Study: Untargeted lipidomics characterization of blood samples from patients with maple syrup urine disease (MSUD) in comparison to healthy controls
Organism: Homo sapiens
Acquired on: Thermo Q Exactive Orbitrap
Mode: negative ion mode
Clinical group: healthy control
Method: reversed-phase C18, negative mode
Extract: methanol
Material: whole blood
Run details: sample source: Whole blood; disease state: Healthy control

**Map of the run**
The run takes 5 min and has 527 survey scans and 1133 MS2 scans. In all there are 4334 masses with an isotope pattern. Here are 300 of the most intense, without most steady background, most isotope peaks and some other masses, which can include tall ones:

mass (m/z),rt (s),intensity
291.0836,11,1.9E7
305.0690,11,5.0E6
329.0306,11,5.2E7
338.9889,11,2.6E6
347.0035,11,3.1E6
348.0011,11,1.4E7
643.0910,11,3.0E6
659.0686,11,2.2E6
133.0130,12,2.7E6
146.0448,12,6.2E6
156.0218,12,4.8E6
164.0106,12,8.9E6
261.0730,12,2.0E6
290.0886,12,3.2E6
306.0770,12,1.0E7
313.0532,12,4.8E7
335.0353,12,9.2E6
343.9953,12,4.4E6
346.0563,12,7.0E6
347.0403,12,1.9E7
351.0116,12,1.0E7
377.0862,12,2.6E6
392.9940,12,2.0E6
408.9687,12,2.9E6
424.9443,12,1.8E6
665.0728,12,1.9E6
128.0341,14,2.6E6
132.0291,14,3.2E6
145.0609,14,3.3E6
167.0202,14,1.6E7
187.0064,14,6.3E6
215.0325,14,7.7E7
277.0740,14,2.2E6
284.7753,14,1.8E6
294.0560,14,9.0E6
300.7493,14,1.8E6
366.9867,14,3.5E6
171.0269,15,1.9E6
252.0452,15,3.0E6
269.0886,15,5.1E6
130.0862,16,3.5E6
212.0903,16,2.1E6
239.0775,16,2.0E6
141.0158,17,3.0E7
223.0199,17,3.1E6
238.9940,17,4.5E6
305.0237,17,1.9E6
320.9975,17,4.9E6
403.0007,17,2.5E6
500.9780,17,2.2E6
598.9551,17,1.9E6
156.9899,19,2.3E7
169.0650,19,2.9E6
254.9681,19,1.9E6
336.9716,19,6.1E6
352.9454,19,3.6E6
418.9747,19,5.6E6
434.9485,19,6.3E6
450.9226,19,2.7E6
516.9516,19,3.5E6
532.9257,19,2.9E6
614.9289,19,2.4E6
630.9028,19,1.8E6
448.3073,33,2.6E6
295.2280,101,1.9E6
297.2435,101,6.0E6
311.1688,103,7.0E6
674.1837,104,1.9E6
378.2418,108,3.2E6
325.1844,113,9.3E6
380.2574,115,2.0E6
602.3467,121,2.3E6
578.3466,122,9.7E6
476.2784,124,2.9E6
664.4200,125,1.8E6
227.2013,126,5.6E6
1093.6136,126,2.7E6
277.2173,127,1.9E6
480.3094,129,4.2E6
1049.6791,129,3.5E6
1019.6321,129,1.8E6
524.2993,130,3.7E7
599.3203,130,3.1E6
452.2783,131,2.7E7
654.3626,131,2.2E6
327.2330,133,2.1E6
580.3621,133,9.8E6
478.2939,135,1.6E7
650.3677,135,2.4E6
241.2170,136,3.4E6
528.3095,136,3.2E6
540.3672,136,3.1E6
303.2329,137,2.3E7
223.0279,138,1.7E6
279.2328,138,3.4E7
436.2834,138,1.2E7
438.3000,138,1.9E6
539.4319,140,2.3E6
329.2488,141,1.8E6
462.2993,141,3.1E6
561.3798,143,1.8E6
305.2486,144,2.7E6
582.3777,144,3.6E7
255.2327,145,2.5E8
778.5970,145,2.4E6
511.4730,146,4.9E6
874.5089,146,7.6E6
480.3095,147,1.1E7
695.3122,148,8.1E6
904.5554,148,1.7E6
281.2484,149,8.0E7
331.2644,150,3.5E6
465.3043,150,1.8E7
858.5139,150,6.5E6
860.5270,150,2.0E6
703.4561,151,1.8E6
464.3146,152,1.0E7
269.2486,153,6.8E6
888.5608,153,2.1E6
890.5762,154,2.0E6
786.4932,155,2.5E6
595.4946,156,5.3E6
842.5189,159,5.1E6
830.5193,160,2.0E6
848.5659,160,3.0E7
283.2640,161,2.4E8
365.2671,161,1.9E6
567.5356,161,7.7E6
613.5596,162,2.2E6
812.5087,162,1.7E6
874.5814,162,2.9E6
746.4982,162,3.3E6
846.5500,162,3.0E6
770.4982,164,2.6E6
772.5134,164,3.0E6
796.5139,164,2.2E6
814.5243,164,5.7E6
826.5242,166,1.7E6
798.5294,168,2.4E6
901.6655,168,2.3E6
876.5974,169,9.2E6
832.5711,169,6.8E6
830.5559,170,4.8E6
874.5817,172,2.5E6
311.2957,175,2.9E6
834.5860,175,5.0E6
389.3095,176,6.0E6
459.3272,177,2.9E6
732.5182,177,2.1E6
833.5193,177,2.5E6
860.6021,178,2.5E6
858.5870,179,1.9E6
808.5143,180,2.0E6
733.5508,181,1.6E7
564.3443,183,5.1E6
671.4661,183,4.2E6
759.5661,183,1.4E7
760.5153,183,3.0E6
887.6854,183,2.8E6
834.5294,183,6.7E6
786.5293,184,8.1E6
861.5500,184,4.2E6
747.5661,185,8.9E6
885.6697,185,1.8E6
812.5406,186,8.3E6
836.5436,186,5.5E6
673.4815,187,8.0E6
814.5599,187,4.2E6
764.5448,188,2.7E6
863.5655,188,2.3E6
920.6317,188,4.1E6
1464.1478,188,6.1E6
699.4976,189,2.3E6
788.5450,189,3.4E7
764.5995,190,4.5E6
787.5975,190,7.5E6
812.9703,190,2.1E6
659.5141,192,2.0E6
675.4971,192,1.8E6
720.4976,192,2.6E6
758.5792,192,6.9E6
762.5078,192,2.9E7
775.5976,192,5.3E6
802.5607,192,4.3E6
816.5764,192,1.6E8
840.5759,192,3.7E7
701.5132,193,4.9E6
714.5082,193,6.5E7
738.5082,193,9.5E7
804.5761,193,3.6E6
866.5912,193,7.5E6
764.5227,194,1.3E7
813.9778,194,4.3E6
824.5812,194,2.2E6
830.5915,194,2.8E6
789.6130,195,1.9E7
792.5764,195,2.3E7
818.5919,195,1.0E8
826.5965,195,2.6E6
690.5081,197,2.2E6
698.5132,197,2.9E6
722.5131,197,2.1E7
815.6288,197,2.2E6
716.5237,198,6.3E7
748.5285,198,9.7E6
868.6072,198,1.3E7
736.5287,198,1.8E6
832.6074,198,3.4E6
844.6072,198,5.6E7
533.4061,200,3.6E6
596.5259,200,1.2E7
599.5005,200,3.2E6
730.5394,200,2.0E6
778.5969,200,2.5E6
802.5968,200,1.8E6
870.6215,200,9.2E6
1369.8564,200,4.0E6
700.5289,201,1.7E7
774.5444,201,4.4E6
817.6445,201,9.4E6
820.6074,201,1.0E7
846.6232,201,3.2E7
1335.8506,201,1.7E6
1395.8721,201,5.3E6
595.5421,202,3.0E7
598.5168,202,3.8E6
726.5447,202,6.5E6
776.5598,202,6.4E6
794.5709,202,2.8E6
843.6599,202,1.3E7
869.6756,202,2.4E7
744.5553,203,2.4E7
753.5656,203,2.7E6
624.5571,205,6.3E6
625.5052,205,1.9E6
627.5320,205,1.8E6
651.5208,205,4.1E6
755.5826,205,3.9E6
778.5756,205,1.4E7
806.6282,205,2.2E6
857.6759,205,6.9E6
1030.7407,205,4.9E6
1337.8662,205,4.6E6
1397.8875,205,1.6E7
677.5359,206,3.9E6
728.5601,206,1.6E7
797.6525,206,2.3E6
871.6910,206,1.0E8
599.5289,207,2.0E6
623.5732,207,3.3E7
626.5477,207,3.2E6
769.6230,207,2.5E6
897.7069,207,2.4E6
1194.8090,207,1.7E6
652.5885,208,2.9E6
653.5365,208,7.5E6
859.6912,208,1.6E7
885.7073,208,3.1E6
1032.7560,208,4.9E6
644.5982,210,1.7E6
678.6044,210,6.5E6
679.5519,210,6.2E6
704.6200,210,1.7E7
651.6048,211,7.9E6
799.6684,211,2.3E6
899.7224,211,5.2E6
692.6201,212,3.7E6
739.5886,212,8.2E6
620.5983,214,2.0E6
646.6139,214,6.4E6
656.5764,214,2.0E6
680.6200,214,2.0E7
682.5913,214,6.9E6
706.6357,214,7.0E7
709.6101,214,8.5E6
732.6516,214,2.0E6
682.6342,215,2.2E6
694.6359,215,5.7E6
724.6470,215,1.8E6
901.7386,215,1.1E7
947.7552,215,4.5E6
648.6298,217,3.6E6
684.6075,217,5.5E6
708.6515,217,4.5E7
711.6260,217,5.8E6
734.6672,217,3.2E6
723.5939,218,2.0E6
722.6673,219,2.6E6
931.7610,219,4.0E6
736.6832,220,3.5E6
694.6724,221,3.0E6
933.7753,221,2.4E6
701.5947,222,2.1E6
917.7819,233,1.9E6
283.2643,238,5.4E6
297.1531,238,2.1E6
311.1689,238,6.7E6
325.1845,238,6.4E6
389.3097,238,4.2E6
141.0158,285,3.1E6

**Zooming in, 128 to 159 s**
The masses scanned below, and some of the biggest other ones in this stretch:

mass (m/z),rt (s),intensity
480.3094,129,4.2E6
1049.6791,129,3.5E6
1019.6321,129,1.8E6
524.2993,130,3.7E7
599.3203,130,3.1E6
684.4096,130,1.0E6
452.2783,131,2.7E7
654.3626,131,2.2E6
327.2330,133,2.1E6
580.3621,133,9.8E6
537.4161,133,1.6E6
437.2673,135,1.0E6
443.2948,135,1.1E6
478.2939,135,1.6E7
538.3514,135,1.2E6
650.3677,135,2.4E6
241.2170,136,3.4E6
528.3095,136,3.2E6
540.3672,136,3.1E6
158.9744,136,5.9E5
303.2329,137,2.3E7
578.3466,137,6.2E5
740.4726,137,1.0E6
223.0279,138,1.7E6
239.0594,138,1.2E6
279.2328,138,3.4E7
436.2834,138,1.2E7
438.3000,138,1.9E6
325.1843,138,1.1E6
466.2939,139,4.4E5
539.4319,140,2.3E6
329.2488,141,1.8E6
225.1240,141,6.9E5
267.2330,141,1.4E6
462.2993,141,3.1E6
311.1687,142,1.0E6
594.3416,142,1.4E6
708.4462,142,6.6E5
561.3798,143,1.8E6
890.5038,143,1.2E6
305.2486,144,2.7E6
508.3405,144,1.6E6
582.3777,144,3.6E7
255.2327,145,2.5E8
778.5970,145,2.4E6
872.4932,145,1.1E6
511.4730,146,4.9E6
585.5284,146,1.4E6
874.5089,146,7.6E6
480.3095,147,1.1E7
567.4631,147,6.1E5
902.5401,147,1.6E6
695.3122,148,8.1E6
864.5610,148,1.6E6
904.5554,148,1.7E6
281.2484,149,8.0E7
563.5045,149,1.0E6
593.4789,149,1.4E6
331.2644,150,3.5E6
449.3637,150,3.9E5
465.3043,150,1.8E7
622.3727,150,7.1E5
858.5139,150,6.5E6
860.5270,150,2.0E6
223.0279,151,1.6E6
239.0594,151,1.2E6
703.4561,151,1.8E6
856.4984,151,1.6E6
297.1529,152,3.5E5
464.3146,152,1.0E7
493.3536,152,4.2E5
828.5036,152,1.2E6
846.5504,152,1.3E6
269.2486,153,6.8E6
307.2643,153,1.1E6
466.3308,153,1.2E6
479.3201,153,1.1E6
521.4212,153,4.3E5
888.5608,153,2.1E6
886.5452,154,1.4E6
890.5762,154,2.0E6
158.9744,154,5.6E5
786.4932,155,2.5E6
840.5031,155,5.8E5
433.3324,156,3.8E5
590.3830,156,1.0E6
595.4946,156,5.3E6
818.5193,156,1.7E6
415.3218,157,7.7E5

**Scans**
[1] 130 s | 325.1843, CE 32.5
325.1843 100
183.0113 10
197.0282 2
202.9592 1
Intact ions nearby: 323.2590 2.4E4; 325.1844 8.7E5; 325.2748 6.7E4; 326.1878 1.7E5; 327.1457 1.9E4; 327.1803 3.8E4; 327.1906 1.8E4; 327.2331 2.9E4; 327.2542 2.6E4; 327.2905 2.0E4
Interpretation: C18H29O3S-; most likely C18H30O3S as [M-H]-. No structure assigned. (p = 0.86). Likely class: Benzene and substituted derivatives.
Assigned peaks: 183.0113: C8H7O3S- (loss of C10H22); 197.0282: C9H9O3S- (loss of C9H20); 325.1843: C18H29O3S- (precursor)

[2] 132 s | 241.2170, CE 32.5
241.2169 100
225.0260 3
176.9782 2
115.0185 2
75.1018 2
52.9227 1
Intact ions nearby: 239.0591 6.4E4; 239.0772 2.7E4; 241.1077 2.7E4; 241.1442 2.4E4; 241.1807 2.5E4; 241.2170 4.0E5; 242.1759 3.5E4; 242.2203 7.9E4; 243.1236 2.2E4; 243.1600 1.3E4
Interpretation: Ion formula C15H29O2-; adduct and structure open. Possibly formed in the source.

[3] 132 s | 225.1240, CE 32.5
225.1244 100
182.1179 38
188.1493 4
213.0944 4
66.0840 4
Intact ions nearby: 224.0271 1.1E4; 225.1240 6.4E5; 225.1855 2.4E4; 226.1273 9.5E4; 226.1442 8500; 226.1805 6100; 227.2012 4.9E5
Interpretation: C11H17N2O3-; most likely C11H18N2O3 as [M-H]-. No structure assigned. (p = 0.91). Likely class: Diazines. A better scan would help confirm this.
Structure candidates for C11H18N2O3 [M-H]-, most likely first: pentobarbital, CCCC(C)C1(CC)C(=O)NC(=O)NC1=O: 24%; Amobarbital, CCC1(CCC(C)C)C(=O)N=C(O)NC1=O: 18%; 5-ethyl-5-pentan-3-yl-1,3-diazinane-2,4,6-trione, CCC(CC)C1(CC)C(=O)NC(=O)NC1=O: 5%; 5-ethyl-5-pentyl-1,3-diazinane-2,4,6-trione, CCCCCC1(CC)C(=O)NC(=O)NC1=O: 5%; 5-butyl-5-propyl-1,3-diazinane-2,4,6-trione, CCCCC1(CCC)C(=O)NC(=O)NC1=O: 3%; something else: 45%
Assigned peaks: 182.1179: C10H16NO2- (loss of HNCO); 225.1244: C11H17N2O3- (precursor)

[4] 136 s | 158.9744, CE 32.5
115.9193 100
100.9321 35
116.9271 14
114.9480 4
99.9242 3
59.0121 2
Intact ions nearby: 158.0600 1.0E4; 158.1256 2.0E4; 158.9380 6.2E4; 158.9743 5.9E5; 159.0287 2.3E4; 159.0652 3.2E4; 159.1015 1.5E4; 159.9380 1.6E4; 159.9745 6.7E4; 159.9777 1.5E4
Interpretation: Reads as inorganic or metal-containing ion. (p = 0.80)

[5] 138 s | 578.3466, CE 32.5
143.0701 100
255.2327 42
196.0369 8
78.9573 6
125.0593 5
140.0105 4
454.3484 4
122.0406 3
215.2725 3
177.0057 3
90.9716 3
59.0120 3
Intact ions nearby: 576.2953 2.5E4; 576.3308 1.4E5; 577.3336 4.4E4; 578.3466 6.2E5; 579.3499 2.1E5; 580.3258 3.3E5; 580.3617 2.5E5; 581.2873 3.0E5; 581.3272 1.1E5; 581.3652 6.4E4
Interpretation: Ion formula C28H53NO9P-; adduct and structure open. A better scan would help confirm this.

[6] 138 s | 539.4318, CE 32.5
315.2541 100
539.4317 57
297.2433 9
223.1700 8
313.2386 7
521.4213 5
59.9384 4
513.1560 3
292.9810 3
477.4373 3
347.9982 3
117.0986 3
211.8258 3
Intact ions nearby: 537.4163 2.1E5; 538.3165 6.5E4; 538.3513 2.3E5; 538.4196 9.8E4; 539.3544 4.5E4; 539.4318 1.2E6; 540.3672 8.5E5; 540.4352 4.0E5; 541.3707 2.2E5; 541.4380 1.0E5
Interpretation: C32H59O6-; most likely C32H60O6 as [M-H]-. No structure assigned. (p = 0.84).
Assigned peaks: 223.1700: C14H23O2-; 297.2433: C18H33O3-; 313.2386: C18H33O4-; 315.2541: C18H35O4-; 521.4213: C32H57O5- (loss of H2O); 539.4317: C32H59O6- (precursor)

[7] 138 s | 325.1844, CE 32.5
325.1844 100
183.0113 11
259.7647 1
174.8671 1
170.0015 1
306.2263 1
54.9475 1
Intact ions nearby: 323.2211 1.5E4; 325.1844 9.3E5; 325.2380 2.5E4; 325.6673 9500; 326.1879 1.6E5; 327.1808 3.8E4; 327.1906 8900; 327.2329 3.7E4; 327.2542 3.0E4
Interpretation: [M-H]- of C18H30O3S; a weak lead is Dodecylbenzenesulfonic acid, CCCCCCCCCCCCc1ccc(S(=O)(=O)O)cc1 or something close to it. (p = 0.55).
Assigned peaks: 183.0113: C8H7O3S- (loss of C10H22); 325.1844: C18H29O3S- (precursor)

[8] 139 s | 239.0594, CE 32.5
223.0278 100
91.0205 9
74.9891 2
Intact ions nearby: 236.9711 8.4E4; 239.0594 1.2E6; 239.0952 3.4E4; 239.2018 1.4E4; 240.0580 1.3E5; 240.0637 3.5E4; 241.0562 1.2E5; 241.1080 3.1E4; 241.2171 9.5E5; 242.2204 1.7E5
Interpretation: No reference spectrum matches. Candidate ion formulas, none certain: C8H15O6S- 0.26; C11H12ClN2O2- 0.11.

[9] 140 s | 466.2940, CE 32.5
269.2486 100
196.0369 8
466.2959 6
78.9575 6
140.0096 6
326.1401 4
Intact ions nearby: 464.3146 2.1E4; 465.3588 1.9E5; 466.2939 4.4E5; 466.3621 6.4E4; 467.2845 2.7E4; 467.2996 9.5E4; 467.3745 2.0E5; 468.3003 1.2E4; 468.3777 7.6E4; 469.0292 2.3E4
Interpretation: Level 3: LPE 17:0 | C22H46NO7P | [M-H]-. The spectrum gives chain length, not branching or attachment site.
Assigned peaks: 196.0369: C5H11NO5P-; 269.2486: C17H33O2- (loss of C5H12NO5P); 466.2959: C22H45NO7P- (precursor)

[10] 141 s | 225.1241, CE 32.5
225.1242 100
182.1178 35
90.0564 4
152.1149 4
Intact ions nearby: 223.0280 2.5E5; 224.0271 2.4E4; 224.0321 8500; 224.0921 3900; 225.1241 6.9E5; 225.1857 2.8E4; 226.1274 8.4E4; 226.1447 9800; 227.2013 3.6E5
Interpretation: C11H17N2O3-; most likely C11H18N2O3 as [M-H]-. No structure assigned. (p = 0.91). Likely class: Diazines. A better scan would help confirm this.
Structure candidates for C11H18N2O3 [M-H]-, most likely first: pentobarbital, CCCC(C)C1(CC)C(=O)NC(=O)NC1=O: 24%; Amobarbital, CCC1(CCC(C)C)C(=O)N=C(O)NC1=O: 18%; 5-ethyl-5-pentan-3-yl-1,3-diazinane-2,4,6-trione, CCC(CC)C1(CC)C(=O)NC(=O)NC1=O: 5%; 5-ethyl-5-pentyl-1,3-diazinane-2,4,6-trione, CCCCCC1(CC)C(=O)NC(=O)NC1=O: 5%; 5-butyl-5-propyl-1,3-diazinane-2,4,6-trione, CCCCC1(CCC)C(=O)NC(=O)NC1=O: 3%; something else: 45%
Assigned peaks: 90.0564: C3H8NO2- (loss of C8H9NO); 182.1178: C10H16NO2- (loss of HNCO); 225.1242: C11H17N2O3- (precursor)

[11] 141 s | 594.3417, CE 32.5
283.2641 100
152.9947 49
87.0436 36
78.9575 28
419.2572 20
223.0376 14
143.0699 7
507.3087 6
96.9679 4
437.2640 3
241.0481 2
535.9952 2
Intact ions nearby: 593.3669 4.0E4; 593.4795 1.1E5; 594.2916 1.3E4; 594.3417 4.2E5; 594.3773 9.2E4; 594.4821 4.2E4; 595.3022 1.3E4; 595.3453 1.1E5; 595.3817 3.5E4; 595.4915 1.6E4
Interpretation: Ion formula C28H53NO10P-; adduct and structure open. (p = 1.00). Likely class: Glycerophospholipids.
Assigned peaks: 152.9947: C3H6O5P-; 223.0376: C7H12O6P-; 283.2641: C18H35O2-; 419.2572: C21H40O6P- (loss of C7H13NO4); 507.3087: C25H48O8P- (loss of C3H5NO2)

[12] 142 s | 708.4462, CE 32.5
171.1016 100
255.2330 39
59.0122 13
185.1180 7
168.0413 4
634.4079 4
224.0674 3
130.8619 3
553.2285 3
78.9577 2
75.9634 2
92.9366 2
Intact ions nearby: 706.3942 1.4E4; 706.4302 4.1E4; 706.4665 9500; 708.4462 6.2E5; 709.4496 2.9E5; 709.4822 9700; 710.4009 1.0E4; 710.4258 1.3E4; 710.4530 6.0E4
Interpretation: Lipid PC 25:1;O (C33H64NO9P, [M+CH3COO]-); chains and positions are not fixed. (p = 0.93).
Assigned peaks: 171.1016: C9H15O3-; 185.1180: C10H17O3-; 255.2330: C16H31O2-

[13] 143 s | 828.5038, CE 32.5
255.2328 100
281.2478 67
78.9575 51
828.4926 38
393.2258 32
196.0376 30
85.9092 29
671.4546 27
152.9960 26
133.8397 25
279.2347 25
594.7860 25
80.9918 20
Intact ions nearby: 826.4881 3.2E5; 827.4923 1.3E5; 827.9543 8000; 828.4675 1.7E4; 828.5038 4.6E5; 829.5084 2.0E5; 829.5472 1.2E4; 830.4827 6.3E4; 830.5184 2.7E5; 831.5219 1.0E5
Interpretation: Best ion formula, uncertain: C43H75NO12P-.

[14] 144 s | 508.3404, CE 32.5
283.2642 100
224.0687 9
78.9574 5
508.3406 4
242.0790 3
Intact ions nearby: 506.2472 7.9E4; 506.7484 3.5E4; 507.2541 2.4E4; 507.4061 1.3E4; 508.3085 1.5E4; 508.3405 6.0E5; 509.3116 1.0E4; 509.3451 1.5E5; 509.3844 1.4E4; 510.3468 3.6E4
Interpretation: C25H51NO7P-; most likely C25H52NO7P as [M-H]-. No structure assigned. (p = 0.99). Likely class: Glycerophospholipids.
Structure candidates for C25H52NO7P [M-H]-, most likely first: CCCCCCCCCCCCCCCCCC(=O)OCC(O)COP(=O)(O)OCCN(C)C: 47%; something else: 53%
Assigned peaks: 224.0687: C7H15NO5P-; 283.2642: C18H35O2-; 508.3406: C25H51NO7P- (precursor)

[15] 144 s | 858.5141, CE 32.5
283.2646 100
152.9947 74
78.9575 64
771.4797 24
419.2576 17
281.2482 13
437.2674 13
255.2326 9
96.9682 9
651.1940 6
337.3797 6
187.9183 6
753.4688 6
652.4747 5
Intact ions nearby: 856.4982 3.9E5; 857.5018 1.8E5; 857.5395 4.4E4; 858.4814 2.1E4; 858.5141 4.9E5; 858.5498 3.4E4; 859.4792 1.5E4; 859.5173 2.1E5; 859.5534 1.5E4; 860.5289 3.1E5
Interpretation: Best ion formula, uncertain: C44H77NO13P-. (p = 0.83).
Assigned peaks: 152.9947: C3H6O5P-; 255.2326: C16H31O2-; 281.2482: C18H33O2-; 283.2646: C18H35O2-; 419.2576: C28H35O3-; 437.2674: C21H42O7P-; 753.4688: C41H70O10P- (loss of C3H7NO3); 771.4797: C41H72O11P- (loss of C3H5NO2)

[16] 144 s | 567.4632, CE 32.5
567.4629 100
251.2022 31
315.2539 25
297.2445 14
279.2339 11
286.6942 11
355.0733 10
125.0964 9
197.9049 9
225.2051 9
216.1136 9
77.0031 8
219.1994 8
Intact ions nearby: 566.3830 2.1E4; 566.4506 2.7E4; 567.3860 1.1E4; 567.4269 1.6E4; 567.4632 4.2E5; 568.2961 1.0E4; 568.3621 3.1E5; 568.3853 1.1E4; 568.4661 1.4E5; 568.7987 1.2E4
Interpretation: Best ion formula, uncertain: C34H63O6-.

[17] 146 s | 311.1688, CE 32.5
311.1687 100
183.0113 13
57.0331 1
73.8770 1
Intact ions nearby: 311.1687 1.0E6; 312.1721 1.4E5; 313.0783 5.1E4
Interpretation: Best ion formula, uncertain: C17H27O3S-. (p = 0.64).
Structure candidates for C17H28O3S [M-H]-, most likely first: 4-undecan-3-ylbenzenesulfonic acid, CCCCCCCCC(CC)c1ccc(S(=O)(=O)O)cc1: 23%; C11-LAS, CCCCCCC(CCCC)c1ccc(S(=O)(=O)O)cc1: 8%; something else: 69%
Assigned peaks: 183.0113: C8H7O3S- (loss of C9H20); 311.1687: C17H27O3S- (precursor)

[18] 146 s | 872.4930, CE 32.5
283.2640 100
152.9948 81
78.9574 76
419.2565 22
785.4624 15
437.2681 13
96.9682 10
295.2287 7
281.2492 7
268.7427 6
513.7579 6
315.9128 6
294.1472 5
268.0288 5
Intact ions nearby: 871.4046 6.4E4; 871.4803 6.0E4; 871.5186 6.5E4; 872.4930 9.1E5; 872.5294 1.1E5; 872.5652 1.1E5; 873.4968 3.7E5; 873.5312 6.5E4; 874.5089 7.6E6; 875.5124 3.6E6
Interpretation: Ion formula C44H75NO14P-; adduct and structure open. (p = 0.93). Likely class: Glycerophospholipids.
Assigned peaks: 152.9948: C3H6O5P-; 283.2640: C18H35O2-; 294.1472: C12H25NO5P-; 419.2565: C21H40O6P-; 437.2681: C28H37O4-

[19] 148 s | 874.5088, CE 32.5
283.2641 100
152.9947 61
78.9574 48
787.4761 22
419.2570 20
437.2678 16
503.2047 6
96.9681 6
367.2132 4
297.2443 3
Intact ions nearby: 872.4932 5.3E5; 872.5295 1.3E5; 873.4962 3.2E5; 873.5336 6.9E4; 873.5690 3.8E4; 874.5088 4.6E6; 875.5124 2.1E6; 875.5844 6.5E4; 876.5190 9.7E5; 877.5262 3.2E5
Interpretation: Ion formula C44H77NO14P-; adduct and structure open. (p = 0.97).
Assigned peaks: 152.9947: C3H6O5P-; 283.2641: C18H35O2-; 419.2570: C21H40O6P-; 503.2047: C23H36O10P-; 787.4761: C41H72O12P- (loss of C3H5NO2)

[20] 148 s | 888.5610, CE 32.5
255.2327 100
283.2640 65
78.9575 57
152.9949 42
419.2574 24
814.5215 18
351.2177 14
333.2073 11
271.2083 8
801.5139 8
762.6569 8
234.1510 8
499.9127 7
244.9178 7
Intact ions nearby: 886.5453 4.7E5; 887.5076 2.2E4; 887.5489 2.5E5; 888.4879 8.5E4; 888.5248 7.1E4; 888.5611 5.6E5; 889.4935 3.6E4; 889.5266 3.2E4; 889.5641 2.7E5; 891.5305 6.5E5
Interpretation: C46H83NO13P-; most likely C44H80NO11P as [M+CH3COO]-. No structure assigned. (p = 0.81).
Structure candidates for C44H81NO11P [M+CH3COO]-, most likely first: CCCCCCCCCCCCCCCC(=O)OCC(COP(=O)(O)OCC[N+](C)(C)C)OC(=O)CCCC=CCC(C=O)C(C=CC(O)CCCCC)C(C)=O: 10%; p-isopge2-pc, CCCCCCCCCCCCCCCC(=O)OCC(COP(=O)(O)OCC[N+](C)(C)C)OC(=O)CCCC=CCC1C(=O)CC(O)C1C=CC(O)CCCCC: 6%; something else: 84%
Assigned peaks: 152.9949: C3H6O5P-; 255.2327: C16H31O2-; 283.2640: C18H35O2-; 333.2073: C20H29O4-; 351.2177: C20H31O5-; 419.2574: C28H35O3-; 814.5215: C43H77NO11P- (loss of C3H6O2)

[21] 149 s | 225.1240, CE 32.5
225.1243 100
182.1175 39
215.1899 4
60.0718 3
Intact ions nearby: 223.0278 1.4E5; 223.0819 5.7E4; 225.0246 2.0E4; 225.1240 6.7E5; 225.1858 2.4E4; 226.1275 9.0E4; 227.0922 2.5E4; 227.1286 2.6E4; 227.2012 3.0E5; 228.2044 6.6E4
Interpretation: C11H17N2O3-; most likely C11H18N2O3 as [M-H]-. No structure assigned. (p = 0.91). Likely class: Diazines. A better scan would help confirm this.
Structure candidates for C11H18N2O3 [M-H]-, most likely first: pentobarbital, CCCC(C)C1(CC)C(=O)NC(=O)NC1=O: 24%; Amobarbital, CCC1(CCC(C)C)C(=O)N=C(O)NC1=O: 18%; 5-ethyl-5-pentan-3-yl-1,3-diazinane-2,4,6-trione, CCC(CC)C1(CC)C(=O)NC(=O)NC1=O: 5%; 5-ethyl-5-pentyl-1,3-diazinane-2,4,6-trione, CCCCCC1(CC)C(=O)NC(=O)NC1=O: 5%; 5-butyl-5-propyl-1,3-diazinane-2,4,6-trione, CCCCC1(CCC)C(=O)NC(=O)NC1=O: 3%; something else: 45%
Assigned peaks: 182.1175: C10H16NO2- (loss of HNCO); 225.1243: C11H17N2O3- (precursor)

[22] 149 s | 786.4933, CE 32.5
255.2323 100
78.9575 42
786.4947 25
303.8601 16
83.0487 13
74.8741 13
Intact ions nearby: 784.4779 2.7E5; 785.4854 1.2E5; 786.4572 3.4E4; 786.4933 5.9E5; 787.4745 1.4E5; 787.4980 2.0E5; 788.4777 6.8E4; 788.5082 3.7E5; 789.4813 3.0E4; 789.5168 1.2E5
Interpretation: Best ion formula, uncertain: C41H73NO11P-. A better scan would help confirm this. (p = 0.75).
Assigned peaks: 255.2323: C16H31O2-; 786.4947: C41H73NO11P- (precursor)

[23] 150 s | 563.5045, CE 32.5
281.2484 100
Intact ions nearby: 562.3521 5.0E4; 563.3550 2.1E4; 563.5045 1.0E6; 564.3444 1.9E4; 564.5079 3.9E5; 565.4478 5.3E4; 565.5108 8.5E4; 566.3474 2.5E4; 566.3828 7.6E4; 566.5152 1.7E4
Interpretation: Ion formula C36H67O4-; adduct and structure open. (p = 0.97).
Assigned peaks: 281.2484: C18H33O2-

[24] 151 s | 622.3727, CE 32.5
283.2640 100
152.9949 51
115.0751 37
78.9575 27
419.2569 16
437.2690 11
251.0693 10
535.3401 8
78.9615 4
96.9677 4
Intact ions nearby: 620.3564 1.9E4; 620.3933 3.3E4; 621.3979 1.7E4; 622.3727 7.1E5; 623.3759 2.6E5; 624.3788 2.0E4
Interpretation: PS 6:0_18:0, C30H58NO10P, [M-H]-; phosphatidylserine by its class-specific fragments. The spectrum gives chain length, not branching or attachment site.
Assigned peaks: 152.9949: C3H6O5P-; 251.0693: C9H16O6P-; 283.2640: C18H35O2-; 419.2569: C21H40O6P-; 535.3401: C27H52O8P- (loss of C3H5NO2)

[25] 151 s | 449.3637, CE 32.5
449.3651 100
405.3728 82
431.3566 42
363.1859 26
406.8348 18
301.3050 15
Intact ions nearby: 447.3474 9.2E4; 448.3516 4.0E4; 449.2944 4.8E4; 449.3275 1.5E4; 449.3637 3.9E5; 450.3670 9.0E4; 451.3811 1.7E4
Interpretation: Ion formula C28H49O4-; adduct and structure open.

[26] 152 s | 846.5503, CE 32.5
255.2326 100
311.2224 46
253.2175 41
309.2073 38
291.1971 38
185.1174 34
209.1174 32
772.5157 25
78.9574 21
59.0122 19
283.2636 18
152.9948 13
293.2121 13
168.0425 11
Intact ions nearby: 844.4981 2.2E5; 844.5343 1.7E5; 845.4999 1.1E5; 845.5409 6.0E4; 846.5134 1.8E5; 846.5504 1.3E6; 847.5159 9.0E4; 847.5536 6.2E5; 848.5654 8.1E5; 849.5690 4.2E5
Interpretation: Best ion formula, uncertain: C44H81NO12P-. (p = 0.56).
Assigned peaks: 152.9948: C3H6O5P-; 168.0425: C4H11NO4P-; 185.1174: C10H17O3-; 209.1174: C12H17O3-; 253.2175: C16H29O2-; 255.2326: C16H31O2-; 283.2636: C18H35O2-; 291.1971: C18H27O3-; 293.2121: C18H29O3-; 309.2073: C18H29O4-; 311.2224: C18H31O4-

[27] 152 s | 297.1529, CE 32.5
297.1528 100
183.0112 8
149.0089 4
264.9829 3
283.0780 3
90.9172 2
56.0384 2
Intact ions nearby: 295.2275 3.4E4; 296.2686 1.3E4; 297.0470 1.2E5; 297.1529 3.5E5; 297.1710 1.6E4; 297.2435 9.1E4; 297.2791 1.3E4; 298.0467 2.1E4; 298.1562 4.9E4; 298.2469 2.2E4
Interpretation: Best ion formula, uncertain: C16H25O3S-. The call may need more than this one scan.

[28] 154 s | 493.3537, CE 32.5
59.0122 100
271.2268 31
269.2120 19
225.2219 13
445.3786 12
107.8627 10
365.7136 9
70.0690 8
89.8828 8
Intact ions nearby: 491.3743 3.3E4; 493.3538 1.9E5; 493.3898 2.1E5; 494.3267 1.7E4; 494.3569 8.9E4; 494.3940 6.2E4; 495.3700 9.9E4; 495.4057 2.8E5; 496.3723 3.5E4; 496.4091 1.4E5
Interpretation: Best ion formula, uncertain: C29H49O6-. Another ion of the same compound would help confirm this. Much of the strong signal is not assigned to this ion. The spectrum may be mixed.

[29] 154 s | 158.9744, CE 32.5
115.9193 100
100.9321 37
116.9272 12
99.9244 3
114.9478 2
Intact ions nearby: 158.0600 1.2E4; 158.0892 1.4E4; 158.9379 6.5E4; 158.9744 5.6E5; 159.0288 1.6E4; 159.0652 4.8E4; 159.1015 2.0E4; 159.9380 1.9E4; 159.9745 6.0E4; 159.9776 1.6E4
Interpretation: Reads as inorganic or metal-containing ion. (p = 0.80)

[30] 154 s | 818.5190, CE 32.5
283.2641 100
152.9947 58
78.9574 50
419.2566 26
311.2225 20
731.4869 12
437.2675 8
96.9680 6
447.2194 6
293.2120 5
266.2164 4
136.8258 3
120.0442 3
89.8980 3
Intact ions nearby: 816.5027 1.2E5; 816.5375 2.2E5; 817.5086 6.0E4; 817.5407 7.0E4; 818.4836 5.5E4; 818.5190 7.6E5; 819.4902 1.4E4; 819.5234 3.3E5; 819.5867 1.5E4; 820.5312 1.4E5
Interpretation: Ion formula C42H77NO12P-; adduct and structure open. (p = 0.96). Likely class: Glycerophospholipids.
Assigned peaks: 152.9947: C3H6O5P-; 283.2641: C18H35O2-; 293.2120: C18H29O3-; 311.2225: C18H31O4-; 419.2566: C21H40O6P-; 437.2675: C21H42O7P-; 731.4869: C39H72O10P- (loss of C3H5NO2)

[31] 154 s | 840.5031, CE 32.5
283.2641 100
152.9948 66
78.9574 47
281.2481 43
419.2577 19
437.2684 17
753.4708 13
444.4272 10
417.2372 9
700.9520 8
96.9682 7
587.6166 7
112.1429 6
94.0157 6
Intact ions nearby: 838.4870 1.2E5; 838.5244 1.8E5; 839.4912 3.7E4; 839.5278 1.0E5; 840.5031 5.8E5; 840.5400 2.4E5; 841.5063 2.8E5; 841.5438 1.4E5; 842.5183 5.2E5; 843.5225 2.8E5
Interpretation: Ion formula C42H76NNaO12P-; adduct and structure open. (p = 0.92). Likely class: Glycerophospholipids. Another ion of the same compound would help confirm this.
Assigned peaks: 281.2481: C18H33O2-; 283.2641: C18H35O2-; 417.2372: C19H39NaO6P-; 419.2577: C28H35O3-; 437.2684: C28H37O4-; 753.4708: C41H70O10P-

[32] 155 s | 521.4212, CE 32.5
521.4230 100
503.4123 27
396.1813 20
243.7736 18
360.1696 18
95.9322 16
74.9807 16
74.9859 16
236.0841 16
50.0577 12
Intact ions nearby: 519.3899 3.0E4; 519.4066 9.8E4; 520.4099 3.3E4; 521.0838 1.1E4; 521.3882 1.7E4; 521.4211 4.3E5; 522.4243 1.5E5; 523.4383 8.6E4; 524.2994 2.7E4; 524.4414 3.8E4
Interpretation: Best ion formula, uncertain: C32H57O5-.

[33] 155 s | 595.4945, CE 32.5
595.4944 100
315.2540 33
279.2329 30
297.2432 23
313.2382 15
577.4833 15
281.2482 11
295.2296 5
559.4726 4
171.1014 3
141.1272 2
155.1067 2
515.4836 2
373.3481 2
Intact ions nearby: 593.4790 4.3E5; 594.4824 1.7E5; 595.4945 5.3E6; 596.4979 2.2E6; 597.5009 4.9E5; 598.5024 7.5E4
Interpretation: Ion formula C36H67O6-; adduct and structure open. (p = 0.98).
Assigned peaks: 155.1067: C9H15O2-; 171.1014: C9H15O3-; 279.2329: C18H31O2-; 281.2482: C18H33O2-; 297.2432: C18H33O3-; 313.2382: C18H33O4-; 315.2540: C18H35O4-; 373.3481: C26H45O-; 515.4836: C35H63O2- (loss of CH4O4); 559.4726: C36H63O4- (loss of 2 H2O); 577.4833: C36H65O5- (loss of H2O); 595.4944: C36H67O6- (precursor)

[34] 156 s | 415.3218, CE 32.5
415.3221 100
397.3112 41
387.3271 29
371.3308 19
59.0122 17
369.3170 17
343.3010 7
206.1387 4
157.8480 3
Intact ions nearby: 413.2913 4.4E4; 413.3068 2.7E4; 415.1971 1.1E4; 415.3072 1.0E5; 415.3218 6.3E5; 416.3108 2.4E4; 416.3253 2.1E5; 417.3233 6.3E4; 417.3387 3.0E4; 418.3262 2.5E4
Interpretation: Ion formula C27H43O3-; adduct and structure open. (p = 0.99).
Assigned peaks: 343.3010: C24H39O- (loss of C3H4O2); 371.3308: C26H43O- (loss of CO2); 387.3271: C26H43O2- (loss of CO); 397.3112: C27H41O2- (loss of H2O); 415.3221: C27H43O3- (precursor)

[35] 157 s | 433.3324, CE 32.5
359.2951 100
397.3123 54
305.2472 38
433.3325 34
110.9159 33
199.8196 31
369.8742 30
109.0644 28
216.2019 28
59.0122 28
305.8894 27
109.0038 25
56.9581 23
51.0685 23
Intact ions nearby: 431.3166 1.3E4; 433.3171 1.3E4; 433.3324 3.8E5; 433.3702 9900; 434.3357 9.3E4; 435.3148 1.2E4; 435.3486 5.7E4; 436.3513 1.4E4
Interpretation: Best ion formula, uncertain: C27H45O4-. Much of the strong signal is not assigned to this ion.

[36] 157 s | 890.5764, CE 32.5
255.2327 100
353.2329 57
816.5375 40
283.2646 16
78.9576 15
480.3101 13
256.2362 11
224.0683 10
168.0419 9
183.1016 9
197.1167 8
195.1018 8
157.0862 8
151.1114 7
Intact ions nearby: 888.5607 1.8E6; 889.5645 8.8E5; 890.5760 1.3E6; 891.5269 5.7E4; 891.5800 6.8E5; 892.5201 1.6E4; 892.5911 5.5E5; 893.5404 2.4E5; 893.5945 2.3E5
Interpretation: Best ion formula, uncertain: C46H85NO13P-. (p = 0.52).
Assigned peaks: 157.0862: C8H13O3-; 168.0419: C4H11NO4P-; 183.1016: C10H15O3-; 195.1018: C11H15O3-; 224.0683: C7H15NO5P-; 255.2327: C16H31O2-; 283.2646: C18H35O2-; 353.2329: C20H33O5-; 816.5375: C43H79NO11P- (loss of C3H6O2)

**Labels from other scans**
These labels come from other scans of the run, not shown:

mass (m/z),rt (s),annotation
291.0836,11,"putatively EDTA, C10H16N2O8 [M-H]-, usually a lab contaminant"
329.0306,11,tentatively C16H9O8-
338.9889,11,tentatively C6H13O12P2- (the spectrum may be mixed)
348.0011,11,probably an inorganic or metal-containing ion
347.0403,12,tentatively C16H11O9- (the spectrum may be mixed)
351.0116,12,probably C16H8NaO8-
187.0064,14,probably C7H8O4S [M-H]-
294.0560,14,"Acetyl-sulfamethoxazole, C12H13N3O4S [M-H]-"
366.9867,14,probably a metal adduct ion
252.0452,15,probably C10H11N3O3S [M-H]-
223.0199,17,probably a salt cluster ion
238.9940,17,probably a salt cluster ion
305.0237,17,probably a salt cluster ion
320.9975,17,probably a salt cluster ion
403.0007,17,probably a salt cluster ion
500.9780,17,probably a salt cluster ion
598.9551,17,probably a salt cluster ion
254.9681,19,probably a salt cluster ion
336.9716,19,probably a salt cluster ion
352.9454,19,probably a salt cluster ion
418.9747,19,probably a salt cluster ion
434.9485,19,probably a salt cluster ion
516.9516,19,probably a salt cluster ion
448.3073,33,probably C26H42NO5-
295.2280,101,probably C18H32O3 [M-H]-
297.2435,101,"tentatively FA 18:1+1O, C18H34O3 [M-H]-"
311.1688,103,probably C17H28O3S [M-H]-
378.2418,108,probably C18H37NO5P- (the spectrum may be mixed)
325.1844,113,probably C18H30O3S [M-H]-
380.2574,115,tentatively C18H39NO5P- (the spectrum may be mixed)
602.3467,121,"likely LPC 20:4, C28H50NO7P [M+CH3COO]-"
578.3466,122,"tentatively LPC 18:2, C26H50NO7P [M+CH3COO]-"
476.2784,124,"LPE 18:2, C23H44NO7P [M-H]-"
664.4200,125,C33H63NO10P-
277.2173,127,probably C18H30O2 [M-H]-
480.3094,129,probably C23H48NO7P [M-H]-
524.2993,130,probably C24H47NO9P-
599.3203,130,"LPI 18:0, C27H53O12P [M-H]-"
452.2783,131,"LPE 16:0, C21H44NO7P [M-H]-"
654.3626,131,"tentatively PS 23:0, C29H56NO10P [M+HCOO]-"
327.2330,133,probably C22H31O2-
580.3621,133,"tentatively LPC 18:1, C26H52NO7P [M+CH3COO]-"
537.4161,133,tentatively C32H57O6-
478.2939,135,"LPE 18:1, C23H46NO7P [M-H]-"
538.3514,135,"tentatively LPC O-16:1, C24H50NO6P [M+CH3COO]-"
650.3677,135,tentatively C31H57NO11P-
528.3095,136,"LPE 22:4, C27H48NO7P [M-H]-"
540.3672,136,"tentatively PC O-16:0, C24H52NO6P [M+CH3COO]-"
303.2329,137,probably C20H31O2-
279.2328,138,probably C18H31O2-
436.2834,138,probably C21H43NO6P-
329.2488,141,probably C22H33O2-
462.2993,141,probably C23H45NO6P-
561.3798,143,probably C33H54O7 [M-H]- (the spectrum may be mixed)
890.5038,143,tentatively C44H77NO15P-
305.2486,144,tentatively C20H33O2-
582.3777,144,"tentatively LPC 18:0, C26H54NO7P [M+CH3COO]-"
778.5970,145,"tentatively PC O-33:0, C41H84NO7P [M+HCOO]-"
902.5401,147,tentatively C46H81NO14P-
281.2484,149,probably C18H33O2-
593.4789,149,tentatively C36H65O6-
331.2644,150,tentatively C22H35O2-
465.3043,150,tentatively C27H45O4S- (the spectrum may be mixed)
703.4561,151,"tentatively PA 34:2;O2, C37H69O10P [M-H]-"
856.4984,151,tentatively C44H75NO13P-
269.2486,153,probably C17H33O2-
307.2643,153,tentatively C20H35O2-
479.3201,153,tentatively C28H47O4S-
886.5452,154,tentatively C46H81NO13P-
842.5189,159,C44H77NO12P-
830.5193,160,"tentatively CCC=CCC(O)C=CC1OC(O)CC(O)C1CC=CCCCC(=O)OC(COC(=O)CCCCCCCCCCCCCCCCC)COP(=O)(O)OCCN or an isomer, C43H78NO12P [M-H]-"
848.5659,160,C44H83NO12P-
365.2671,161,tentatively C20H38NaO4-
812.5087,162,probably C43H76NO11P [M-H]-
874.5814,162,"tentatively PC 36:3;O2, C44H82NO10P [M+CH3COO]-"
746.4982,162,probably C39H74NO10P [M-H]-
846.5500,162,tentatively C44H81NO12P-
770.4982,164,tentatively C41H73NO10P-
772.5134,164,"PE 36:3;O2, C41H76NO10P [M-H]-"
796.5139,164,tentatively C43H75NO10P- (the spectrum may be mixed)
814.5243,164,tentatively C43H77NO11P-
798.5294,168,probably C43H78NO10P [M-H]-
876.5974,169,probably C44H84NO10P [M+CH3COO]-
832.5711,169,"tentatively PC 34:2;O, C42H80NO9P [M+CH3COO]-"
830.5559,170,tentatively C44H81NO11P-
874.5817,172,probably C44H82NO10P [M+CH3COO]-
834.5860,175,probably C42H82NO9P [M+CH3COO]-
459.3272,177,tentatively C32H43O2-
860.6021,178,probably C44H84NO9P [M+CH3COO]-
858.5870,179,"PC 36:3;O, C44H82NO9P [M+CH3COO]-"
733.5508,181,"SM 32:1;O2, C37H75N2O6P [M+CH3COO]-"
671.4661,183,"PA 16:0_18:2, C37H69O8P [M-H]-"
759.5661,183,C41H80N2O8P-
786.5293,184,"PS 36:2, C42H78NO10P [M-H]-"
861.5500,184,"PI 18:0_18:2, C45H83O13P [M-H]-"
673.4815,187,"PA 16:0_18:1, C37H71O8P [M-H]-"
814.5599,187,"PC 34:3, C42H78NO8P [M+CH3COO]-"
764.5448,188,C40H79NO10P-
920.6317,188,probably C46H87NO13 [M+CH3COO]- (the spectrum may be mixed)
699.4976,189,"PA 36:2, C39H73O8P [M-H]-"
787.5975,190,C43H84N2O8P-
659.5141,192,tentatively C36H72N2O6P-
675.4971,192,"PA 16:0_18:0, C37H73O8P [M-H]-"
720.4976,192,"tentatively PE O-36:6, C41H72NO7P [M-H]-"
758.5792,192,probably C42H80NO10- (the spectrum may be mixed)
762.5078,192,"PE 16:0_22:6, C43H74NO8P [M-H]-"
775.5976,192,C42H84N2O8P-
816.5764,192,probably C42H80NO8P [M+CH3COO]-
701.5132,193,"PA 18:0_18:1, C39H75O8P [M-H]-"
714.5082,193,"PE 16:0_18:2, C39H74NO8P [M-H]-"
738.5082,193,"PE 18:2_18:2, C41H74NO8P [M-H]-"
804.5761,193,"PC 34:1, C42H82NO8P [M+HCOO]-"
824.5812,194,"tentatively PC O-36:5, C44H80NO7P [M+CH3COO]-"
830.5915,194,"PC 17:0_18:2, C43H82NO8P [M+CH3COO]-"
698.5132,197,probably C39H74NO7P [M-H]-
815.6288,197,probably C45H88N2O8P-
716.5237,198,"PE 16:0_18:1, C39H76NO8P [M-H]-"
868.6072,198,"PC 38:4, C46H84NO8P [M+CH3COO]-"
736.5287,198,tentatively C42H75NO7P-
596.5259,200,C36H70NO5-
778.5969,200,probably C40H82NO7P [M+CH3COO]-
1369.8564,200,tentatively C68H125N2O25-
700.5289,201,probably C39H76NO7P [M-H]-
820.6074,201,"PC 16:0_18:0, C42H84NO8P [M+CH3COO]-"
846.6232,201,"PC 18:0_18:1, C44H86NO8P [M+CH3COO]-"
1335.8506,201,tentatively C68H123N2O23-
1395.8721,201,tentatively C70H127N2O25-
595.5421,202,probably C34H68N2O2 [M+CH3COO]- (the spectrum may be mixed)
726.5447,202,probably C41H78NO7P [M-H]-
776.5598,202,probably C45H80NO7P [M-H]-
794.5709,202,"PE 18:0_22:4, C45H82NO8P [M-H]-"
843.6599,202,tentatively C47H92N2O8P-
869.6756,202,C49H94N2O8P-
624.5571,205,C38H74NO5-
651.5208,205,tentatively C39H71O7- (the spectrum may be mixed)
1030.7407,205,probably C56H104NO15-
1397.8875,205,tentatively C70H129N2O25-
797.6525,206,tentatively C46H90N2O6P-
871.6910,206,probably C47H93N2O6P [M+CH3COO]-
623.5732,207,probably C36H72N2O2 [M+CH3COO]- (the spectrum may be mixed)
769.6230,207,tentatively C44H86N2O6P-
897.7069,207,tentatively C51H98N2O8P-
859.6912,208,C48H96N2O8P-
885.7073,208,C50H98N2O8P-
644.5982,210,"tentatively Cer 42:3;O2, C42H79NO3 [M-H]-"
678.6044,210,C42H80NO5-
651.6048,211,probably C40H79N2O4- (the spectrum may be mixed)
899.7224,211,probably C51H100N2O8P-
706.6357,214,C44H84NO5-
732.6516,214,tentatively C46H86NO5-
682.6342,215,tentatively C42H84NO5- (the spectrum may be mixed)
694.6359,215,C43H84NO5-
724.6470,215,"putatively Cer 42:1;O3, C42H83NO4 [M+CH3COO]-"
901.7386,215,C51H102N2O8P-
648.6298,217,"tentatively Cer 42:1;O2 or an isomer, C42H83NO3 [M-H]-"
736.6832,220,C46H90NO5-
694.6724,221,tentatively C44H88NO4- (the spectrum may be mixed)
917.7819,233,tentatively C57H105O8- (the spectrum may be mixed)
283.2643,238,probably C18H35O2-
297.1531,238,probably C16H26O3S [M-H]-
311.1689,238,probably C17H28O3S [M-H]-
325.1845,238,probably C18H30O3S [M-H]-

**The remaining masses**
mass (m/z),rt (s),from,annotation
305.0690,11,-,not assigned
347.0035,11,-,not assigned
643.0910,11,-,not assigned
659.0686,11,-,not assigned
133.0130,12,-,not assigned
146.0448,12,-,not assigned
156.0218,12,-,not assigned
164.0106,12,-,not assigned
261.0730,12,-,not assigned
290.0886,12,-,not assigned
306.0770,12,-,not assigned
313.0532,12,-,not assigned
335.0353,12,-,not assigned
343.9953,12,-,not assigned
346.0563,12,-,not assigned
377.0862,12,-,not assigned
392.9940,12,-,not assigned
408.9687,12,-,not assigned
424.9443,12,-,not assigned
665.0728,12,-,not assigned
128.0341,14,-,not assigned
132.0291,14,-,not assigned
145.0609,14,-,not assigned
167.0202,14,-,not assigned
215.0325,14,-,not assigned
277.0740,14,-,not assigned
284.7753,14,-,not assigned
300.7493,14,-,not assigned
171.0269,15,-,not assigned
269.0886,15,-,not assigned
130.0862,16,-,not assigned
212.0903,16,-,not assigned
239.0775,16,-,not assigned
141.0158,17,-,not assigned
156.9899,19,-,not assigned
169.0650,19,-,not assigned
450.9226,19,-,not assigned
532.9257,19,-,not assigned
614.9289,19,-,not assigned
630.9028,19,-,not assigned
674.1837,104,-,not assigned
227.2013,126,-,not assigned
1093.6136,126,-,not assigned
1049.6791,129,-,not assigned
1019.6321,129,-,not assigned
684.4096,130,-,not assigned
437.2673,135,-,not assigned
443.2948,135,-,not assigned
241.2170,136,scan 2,probably C15H29O2-
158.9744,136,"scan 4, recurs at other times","probably an inorganic or metal-containing ion (perhaps background, or a peak's tail)"
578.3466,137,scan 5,probably C28H53NO9P-
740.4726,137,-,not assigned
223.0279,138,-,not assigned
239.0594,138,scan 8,not assigned
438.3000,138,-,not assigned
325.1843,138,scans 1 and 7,"tentatively Dodecylbenzenesulfonic acid or an isomer, C18H30O3S [M-H]-, usually a lab contaminant"
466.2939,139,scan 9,"LPE 17:0, C22H46NO7P [M-H]-"
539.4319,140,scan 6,probably C32H60O6 [M-H]-
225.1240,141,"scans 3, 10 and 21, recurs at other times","probably C11H18N2O3 [M-H]- (perhaps background, or a peak's tail)"
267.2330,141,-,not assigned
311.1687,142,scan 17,tentatively C17H27O3S-
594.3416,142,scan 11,C28H53NO10P-
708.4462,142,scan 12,"PC 25:1;O, C33H64NO9P [M+CH3COO]-"
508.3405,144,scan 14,probably C25H52NO7P [M-H]-
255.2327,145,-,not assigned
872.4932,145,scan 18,C44H75NO14P-
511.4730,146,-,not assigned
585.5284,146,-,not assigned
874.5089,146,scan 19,C44H77NO14P-
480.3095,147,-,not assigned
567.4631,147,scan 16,tentatively C34H63O6-
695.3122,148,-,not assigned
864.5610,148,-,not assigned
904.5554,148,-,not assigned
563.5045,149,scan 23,C36H67O4-
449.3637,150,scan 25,probably C28H49O4-
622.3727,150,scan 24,"PS 6:0_18:0, C30H58NO10P [M-H]-"
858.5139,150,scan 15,tentatively C44H77NO13P-
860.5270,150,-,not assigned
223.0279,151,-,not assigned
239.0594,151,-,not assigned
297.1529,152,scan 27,tentatively C16H25O3S-
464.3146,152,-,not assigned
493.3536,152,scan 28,tentatively C29H49O6- (the spectrum may be mixed)
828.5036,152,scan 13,tentatively C43H75NO12P-
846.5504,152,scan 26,tentatively C44H81NO12P-
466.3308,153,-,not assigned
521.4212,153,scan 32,tentatively C32H57O5-
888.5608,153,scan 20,probably C44H80NO11P [M+CH3COO]-
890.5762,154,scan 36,tentatively C46H85NO13P-
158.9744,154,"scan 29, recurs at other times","probably an inorganic or metal-containing ion (perhaps background, or a peak's tail)"
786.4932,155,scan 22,tentatively C41H73NO11P-
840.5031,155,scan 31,probably C42H76NNaO12P-
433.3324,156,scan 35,tentatively C27H45O4- (the spectrum may be mixed)
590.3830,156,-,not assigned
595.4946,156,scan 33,C36H67O6-
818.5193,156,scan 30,C42H77NO12P-
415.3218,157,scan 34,C27H43O3-
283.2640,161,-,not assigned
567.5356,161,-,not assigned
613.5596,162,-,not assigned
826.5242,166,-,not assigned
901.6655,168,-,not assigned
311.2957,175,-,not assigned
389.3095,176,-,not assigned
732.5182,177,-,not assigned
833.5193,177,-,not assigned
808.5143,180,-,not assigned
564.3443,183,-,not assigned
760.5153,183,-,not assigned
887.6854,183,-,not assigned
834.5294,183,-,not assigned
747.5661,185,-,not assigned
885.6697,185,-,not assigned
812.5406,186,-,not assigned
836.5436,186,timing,probably [M-H+CH3COONa]- of the molecule that gives 814.5599 (PC 34:3)
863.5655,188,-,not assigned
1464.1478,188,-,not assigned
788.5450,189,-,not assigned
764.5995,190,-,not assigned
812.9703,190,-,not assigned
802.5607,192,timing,probably [M+HCOO]- of the molecule that gives 816.5764 (C42H80NO8P)
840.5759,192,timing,probably [M-H+CH3COONa]- of the molecule that gives 804.5761 (PC 34:1)
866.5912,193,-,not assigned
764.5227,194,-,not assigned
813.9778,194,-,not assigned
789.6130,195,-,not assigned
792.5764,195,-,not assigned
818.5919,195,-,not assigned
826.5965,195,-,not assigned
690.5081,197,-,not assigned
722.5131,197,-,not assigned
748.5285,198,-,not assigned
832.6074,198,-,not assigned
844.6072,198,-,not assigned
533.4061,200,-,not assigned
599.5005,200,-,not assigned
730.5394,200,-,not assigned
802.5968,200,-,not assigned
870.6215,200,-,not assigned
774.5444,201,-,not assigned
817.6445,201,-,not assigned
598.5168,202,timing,probably [M+NO3]- of the molecule that gives 595.5421 (C34H68N2O2)
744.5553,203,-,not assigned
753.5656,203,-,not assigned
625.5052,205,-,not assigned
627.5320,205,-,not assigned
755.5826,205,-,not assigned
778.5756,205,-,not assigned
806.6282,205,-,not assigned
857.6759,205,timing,probably [M+HCOO]- of the molecule that gives 871.6910 (C47H93N2O6P)
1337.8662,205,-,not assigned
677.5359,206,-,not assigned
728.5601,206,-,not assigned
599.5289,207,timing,probably [M+Cl]- of the molecule that gives 623.5732 (C36H72N2O2)
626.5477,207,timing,probably [M+NO3]- of the molecule that gives 623.5732 (C36H72N2O2)
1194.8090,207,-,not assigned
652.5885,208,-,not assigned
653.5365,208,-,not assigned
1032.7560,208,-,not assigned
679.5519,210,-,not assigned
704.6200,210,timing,probably [M+CH3COO]- of the molecule that gives 644.5982 (tentatively Cer 42:3;O2)
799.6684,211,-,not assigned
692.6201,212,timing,probably [M+HCOO]- of the molecule that gives 706.6357 (C42H81NO3)
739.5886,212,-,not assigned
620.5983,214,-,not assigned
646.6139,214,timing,probably [M-H]- of the molecule that gives 706.6357 (C42H81NO3)
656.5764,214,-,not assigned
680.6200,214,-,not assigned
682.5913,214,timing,probably [M+Cl]- of the molecule that gives 706.6357 (C42H81NO3)
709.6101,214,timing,probably [M+NO3]- of the molecule that gives 706.6357 (C42H81NO3)
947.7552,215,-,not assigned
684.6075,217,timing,probably [M+Cl]- of the molecule that gives 648.6298 (tentatively Cer 42:1;O2 or an isomer)
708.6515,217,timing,probably [M+CH3COO]- of the molecule that gives 648.6298 (tentatively Cer 42:1;O2 or an isomer)
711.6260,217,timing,probably [M+NO3]- of the molecule that gives 648.6298 (tentatively Cer 42:1;O2 or an isomer)
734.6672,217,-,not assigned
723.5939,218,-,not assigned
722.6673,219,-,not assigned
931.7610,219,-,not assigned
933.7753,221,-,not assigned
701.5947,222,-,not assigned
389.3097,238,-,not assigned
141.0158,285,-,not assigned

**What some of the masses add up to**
- At 187 s, 2 masses probably come from one molecule, PC 34:3 (C42H78NO8P): 814.5599 [M+CH3COO]- and 836.5436 [M-H+CH3COONa]-.
- At 192 s, 2 masses probably come from one molecule, C42H80NO8P: 816.5764 [M+CH3COO]- and 802.5607 [M+HCOO]-.
- At 193 s, 2 masses probably come from one molecule, PC 34:1 (C42H82NO8P): 804.5761 [M+HCOO]- and 840.5759 [M-H+CH3COONa]-.
- At 202 s, 2 masses probably come from one molecule, C34H68N2O2: 595.5421 [M+CH3COO]- and 598.5168 [M+NO3]-.
- At 206 s, 2 masses probably come from one molecule, C47H93N2O6P: 871.6910 [M+CH3COO]- and 857.6759 [M+HCOO]-.
- At 207 s, 3 masses probably come from one molecule, C36H72N2O2: 623.5732 [M+CH3COO]-, 599.5289 [M+Cl]- and 626.5477 [M+NO3]-.
- At 210 s, 2 masses probably come from one molecule, tentatively Cer 42:3;O2 (C42H79NO3): 644.5982 [M-H]- and 704.6200 [M+CH3COO]-.
- At 214 s, 5 masses probably come from one molecule, C42H81NO3: 706.6357 [M+CH3COO]-, 646.6139 [M-H]-, 692.6201 [M+HCOO]-, 682.5913 [M+Cl]- and 709.6101 [M+NO3]-.
- At 217 s, 4 masses probably come from one molecule, tentatively Cer 42:1;O2 or an isomer (C42H83NO3): 648.6298 [M-H]-, 708.6515 [M+CH3COO]-, 684.6075 [M+Cl]- and 711.6260 [M+NO3]-.